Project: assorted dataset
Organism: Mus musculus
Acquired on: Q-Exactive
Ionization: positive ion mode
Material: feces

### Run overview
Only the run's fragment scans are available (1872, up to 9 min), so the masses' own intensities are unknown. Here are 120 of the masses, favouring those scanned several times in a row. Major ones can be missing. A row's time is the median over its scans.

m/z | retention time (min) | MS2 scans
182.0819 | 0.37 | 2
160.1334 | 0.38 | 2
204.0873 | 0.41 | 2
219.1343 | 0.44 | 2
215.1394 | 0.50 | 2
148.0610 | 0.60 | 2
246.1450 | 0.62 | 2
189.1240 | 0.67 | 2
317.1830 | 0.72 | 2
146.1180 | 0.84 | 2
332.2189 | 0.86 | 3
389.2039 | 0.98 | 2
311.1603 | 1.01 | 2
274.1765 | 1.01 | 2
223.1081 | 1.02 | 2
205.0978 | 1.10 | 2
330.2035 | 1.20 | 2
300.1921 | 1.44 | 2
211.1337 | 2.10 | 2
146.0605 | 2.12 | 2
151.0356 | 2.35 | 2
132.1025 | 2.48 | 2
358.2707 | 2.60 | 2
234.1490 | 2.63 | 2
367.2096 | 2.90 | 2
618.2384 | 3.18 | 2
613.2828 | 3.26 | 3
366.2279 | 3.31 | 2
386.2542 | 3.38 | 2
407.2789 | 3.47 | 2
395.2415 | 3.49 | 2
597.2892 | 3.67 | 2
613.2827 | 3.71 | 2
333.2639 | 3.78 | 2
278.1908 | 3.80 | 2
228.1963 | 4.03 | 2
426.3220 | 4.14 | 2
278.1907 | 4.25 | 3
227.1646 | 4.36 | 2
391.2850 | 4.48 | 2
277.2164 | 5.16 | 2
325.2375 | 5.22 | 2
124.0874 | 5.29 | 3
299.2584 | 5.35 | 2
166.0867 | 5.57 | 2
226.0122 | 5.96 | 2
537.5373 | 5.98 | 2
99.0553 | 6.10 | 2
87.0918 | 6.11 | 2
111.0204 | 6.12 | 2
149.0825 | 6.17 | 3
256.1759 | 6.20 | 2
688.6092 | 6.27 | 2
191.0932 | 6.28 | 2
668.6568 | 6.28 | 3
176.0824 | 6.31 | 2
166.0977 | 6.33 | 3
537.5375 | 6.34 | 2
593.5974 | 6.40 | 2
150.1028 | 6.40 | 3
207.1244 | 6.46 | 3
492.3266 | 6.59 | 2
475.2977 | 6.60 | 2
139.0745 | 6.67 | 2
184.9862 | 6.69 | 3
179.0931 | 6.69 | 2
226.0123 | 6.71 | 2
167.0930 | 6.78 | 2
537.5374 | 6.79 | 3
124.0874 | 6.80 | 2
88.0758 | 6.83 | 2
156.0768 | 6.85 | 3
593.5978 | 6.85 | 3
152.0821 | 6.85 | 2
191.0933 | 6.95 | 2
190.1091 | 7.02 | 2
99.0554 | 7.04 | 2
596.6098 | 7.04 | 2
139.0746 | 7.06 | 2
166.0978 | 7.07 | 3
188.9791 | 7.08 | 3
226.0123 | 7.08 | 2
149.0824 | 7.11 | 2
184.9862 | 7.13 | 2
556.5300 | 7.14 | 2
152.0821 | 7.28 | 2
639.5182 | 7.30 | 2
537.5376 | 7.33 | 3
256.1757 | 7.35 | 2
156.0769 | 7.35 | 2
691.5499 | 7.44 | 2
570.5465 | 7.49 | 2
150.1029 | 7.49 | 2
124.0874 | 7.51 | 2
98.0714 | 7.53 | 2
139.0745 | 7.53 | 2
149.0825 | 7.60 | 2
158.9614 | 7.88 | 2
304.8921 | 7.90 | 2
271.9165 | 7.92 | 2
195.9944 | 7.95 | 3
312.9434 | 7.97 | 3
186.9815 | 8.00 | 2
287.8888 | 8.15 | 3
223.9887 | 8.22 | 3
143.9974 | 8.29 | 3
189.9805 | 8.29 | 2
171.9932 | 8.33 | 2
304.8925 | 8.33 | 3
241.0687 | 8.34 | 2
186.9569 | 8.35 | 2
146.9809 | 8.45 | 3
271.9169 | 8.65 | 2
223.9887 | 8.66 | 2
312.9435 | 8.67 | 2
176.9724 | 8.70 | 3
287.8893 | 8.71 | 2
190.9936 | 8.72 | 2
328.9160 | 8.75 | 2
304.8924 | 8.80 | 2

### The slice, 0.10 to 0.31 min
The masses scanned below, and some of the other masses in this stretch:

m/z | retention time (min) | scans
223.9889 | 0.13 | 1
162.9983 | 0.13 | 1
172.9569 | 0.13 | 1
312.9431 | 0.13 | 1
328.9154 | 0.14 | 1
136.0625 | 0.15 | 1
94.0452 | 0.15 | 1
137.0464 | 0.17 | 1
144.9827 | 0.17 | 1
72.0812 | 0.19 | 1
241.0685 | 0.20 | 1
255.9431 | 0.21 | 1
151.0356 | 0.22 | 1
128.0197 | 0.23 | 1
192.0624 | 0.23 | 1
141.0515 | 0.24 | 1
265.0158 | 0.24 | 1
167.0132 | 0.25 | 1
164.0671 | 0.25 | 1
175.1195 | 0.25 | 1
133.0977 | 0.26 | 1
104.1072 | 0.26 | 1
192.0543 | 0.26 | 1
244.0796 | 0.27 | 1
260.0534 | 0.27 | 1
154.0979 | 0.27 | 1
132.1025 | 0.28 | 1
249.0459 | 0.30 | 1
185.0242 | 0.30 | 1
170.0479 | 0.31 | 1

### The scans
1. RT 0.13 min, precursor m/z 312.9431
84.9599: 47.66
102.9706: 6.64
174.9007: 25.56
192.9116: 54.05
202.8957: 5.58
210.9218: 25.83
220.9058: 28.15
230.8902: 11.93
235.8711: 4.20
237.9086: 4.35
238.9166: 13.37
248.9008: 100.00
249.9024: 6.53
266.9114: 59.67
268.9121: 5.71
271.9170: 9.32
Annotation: Reads as inorganic or metal-containing ion. (p = 0.80)

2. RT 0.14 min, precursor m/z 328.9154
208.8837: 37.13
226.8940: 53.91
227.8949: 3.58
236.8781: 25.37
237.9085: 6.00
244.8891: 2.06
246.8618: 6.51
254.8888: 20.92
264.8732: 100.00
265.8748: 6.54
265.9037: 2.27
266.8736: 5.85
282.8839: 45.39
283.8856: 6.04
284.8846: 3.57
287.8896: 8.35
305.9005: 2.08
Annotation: Reads as inorganic or metal-containing ion. (p = 0.80)

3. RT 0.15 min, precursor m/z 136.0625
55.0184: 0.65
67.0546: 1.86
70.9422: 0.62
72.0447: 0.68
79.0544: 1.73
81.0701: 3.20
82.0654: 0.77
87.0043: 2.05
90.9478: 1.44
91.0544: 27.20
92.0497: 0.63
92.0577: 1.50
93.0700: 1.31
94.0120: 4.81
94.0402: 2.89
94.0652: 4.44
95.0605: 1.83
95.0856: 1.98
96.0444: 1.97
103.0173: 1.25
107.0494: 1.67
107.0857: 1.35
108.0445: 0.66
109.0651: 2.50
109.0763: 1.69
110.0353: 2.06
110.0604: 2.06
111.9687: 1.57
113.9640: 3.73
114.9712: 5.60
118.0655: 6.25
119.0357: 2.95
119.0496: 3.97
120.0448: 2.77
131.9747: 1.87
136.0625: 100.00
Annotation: Tentative composition C5H6N5+.

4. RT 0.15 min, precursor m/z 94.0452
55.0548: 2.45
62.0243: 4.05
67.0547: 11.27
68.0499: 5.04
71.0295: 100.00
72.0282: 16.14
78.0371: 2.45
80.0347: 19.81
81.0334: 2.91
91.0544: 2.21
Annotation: No annotation.

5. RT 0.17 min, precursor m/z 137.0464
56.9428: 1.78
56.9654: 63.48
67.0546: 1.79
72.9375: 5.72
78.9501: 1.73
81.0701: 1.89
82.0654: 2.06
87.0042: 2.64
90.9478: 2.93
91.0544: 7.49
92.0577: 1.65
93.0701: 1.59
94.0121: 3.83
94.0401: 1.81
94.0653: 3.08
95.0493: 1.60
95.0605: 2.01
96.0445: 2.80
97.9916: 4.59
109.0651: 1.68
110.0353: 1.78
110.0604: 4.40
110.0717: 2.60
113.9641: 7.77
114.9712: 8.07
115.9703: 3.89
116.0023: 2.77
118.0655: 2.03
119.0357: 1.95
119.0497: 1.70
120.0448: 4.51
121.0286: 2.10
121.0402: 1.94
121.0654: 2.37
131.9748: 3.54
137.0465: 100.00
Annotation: Tentative composition C5H5N4O+. This scan alone may not settle the call.

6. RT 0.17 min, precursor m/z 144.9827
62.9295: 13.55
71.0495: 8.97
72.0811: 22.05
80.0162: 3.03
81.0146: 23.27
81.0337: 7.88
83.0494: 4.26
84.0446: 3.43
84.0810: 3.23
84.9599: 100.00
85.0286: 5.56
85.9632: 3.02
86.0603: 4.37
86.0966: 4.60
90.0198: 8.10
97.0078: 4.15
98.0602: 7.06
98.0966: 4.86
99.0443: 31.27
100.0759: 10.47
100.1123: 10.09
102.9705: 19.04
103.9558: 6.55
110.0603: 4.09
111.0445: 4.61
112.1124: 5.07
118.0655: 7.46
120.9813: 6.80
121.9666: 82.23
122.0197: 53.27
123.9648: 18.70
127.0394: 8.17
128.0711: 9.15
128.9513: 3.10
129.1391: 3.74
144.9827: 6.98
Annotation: No confident match or formula.

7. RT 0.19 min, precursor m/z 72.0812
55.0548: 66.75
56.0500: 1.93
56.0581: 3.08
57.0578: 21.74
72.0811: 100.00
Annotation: Tentative composition C4H10N+. (p = 0.87).
Peak formulas, by exact mass:
  55.0548 C4H7+ (NH3 lost)
  72.0811 precursor

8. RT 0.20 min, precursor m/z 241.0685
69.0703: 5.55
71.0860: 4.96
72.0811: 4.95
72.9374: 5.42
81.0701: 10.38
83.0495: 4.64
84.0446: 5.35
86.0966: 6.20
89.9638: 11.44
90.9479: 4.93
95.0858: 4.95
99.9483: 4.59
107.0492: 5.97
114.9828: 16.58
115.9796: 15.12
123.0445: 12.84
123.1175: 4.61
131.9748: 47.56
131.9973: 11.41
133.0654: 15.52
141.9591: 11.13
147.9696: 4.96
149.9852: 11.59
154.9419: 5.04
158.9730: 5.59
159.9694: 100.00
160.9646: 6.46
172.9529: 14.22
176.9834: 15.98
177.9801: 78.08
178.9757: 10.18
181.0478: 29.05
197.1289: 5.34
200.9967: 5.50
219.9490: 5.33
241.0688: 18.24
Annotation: The ion is C9H14NaO6+. Some main peaks are unassigned, so the spectrum may be mixed.

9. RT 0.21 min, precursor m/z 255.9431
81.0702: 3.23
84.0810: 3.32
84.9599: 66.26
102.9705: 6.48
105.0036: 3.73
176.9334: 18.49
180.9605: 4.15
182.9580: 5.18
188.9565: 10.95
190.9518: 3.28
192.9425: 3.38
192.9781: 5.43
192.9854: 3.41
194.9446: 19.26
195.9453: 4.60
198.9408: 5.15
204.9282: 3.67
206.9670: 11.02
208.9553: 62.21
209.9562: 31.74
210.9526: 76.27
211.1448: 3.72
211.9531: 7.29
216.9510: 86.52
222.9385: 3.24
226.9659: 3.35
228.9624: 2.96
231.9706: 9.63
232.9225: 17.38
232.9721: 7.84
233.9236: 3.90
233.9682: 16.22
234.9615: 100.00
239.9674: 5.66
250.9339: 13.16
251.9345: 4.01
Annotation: Reads as inorganic or metal-containing ion. (p = 0.80)

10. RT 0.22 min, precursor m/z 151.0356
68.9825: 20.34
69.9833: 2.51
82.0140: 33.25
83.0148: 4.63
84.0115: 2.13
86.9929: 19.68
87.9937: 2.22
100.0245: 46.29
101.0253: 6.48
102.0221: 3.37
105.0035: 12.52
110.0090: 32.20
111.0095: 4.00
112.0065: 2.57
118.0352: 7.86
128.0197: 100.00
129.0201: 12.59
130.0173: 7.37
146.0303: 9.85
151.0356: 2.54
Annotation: Reads as magnesium adduct ion (MgC5H7N2O2+). (p = 0.79)

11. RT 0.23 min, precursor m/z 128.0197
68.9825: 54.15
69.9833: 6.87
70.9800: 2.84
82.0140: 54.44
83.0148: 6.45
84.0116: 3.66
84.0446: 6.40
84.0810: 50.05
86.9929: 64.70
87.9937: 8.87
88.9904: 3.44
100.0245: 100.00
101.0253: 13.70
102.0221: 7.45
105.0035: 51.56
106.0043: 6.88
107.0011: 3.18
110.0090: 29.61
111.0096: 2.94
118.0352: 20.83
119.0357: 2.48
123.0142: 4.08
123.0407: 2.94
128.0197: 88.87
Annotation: Reads as magnesium adduct ion (MgC3H6NO3+). (p = 0.56)

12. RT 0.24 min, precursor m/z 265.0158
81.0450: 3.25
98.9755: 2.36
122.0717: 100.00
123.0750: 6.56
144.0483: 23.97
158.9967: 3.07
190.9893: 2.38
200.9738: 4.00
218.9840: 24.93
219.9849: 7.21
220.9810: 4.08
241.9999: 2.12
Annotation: Reads as inorganic or metal-containing ion. This scan alone may not settle the call. (p = 0.78)

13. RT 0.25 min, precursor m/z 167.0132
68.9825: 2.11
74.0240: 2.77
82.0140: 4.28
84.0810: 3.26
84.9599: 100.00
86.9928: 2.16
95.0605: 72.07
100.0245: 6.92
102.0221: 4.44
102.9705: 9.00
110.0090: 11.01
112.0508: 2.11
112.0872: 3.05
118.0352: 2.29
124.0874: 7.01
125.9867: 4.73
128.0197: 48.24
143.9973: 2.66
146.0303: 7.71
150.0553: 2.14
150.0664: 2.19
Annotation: Reads as calcium adduct ion (CaC5H7N2O2+). This scan alone may not settle the call. (p = 0.84)

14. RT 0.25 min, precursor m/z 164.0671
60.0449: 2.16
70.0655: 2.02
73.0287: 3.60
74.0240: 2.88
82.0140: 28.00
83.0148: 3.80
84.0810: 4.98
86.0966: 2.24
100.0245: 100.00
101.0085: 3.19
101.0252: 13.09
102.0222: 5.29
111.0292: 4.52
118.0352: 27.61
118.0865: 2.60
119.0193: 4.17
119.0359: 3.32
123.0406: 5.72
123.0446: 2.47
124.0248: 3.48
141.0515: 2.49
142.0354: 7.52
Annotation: Reads as magnesium adduct ion (MgC6H10N3O+). (p = 0.87)

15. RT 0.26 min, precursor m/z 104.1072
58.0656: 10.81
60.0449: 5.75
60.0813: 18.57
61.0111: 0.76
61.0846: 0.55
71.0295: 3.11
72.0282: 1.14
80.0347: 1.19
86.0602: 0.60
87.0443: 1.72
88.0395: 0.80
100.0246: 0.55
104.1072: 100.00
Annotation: [M]+ of C5H14NO, probably Choline, C[N+](C)(C)CCO. (p = 0.83). Likely class: Organonitrogen compounds.
Ranked candidates for C5H14NO [M]+:
  Choline, C[N+](C)(C)CCO 0.83
  something else 0.17
Peak formulas, by exact mass:
  58.0656 C3H8N+ dimethyliminium
  60.0449 C2H6NO+ (C3H8 lost)
  60.0813 C3H10N+ protonated trimethylamine
  104.1072 precursor

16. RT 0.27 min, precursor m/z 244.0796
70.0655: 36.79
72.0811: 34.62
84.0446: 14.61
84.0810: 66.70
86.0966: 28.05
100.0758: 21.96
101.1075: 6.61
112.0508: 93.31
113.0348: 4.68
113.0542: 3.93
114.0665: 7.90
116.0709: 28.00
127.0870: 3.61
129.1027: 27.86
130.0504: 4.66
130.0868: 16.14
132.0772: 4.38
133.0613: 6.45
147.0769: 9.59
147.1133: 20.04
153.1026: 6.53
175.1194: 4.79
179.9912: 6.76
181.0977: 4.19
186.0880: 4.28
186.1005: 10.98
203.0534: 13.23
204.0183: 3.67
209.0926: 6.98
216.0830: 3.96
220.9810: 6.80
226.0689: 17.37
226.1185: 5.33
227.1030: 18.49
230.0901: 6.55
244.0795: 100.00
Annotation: C8H15NNaO6+; most likely C8H15NO6 as [M+Na]+. No structure assigned. (p = 0.86). Likely class: Organooxygen compounds.
Ranked candidates for C8H15NO6 [M+Na]+:
  N-acetylglucosamine, CC(=O)NC1C(O)OC(CO)C(O)C1O 0.25
  CN(C=O)C1C(O)OC(CO)C(O)C1O 0.14
  N-Acetyl-D-Mannosamine, CC(=O)NC(C=O)C(O)C(O)C(O)CO 0.09
  something else 0.52
Peak formulas, by exact mass:
  70.0655 C4H8N+
  72.0811 C4H10N+
  84.0446 C4H6NO+
  84.0810 C5H10N+
  86.0966 C5H12N+
  100.0758 C5H10NO+
  116.0709 C5H10NO2+
  130.0504 C5H8NO3+
  130.0868 C6H12NO2+
  203.0534 C6H12NaO6+ (C2H3N lost)
  226.0689 C8H13NNaO5+ (H2O lost)
  244.0795 precursor

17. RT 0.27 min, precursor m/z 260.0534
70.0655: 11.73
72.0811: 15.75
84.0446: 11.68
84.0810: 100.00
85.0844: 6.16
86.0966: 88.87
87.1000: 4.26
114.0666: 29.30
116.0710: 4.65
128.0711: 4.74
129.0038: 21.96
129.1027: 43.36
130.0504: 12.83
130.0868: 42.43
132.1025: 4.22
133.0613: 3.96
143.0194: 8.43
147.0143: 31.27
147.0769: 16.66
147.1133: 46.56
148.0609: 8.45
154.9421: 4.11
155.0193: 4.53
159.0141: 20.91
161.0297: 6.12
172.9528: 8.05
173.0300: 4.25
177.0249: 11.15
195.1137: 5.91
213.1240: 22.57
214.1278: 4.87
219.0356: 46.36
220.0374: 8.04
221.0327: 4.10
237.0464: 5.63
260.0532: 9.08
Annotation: Appears at about the same time as scan 16, and the two masses fit one molecule, C8H15NO6, as [M+Na]+ there and [M+K]+ here. Going by this scan only: Tentative composition C6H15NO8P+. This spectrum alone may not be enough to confirm it.

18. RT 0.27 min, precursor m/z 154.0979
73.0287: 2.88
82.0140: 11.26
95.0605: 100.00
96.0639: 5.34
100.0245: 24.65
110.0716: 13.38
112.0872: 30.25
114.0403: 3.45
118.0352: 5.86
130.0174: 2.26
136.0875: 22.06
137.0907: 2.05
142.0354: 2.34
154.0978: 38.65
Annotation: [M+H]+ of C7H11N3O, probably N-Acetylhistamine, CC(=O)NCCc1c[nH]cn1. (p = 0.72).
Ranked candidates for C7H11N3O [M+H]+:
  N-Acetylhistamine, CC(=O)NCCc1c[nH]cn1 0.72
  something else 0.28
Peak formulas, by exact mass:
  95.0605 C5H7N2+ (C2H5NO lost)
  110.0716 C5H8N3+ (C2H4O lost)
  112.0872 C5H10N3+ (C2H2O lost)
  136.0875 C7H10N3+ (H2O lost)
  154.0978 precursor

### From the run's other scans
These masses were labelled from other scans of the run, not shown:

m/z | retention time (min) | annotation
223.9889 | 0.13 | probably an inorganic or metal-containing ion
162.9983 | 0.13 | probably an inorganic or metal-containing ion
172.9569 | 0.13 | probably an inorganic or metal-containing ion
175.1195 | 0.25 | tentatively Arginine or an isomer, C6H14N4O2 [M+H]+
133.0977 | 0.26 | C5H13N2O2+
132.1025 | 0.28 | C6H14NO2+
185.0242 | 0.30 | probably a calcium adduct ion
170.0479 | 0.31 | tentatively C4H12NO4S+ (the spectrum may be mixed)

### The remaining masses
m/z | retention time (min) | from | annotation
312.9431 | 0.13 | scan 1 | probably an inorganic or metal-containing ion
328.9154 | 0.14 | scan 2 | probably an inorganic or metal-containing ion
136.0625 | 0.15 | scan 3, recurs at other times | tentatively C5H6N5+ (perhaps background, or a peak's tail)
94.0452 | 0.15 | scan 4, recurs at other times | no label (perhaps background, or a peak's tail)
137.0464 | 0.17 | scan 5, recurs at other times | tentatively C5H5N4O+ (perhaps background, or a peak's tail)
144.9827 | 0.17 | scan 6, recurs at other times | no label (perhaps background, or a peak's tail)
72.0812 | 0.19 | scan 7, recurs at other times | tentatively C4H10N+ (perhaps background, or a peak's tail)
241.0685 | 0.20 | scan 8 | probably C9H14NaO6+ (the spectrum may be mixed)
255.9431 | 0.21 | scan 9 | probably an inorganic or metal-containing ion
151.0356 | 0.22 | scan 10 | probably a magnesium adduct ion
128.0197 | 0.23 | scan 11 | probably a magnesium adduct ion
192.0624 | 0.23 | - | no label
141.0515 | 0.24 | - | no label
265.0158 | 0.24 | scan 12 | probably an inorganic or metal-containing ion
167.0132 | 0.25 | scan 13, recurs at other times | probably a calcium adduct ion (perhaps background, or a peak's tail)
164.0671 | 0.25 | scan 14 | probably a magnesium adduct ion
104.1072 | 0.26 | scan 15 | likely Choline, C5H14NO [M]+
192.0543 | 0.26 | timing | probably [M+K]+ of the molecule that gives 154.0979 (likely N-Acetylhistamine)
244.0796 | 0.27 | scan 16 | probably C8H15NO6 [M+Na]+
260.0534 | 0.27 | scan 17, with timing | tentatively C6H15NO8P+, though it may just be [M+K]+ of the molecule that gives 244.0796 (C8H15NO6)
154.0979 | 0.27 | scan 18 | likely N-Acetylhistamine, C7H11N3O [M+H]+
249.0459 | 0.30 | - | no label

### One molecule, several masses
- At 0.27 min, 2 masses probably come from one molecule, likely N-Acetylhistamine (C7H11N3O): 154.0979 [M+H]+ and 192.0543 [M+K]+.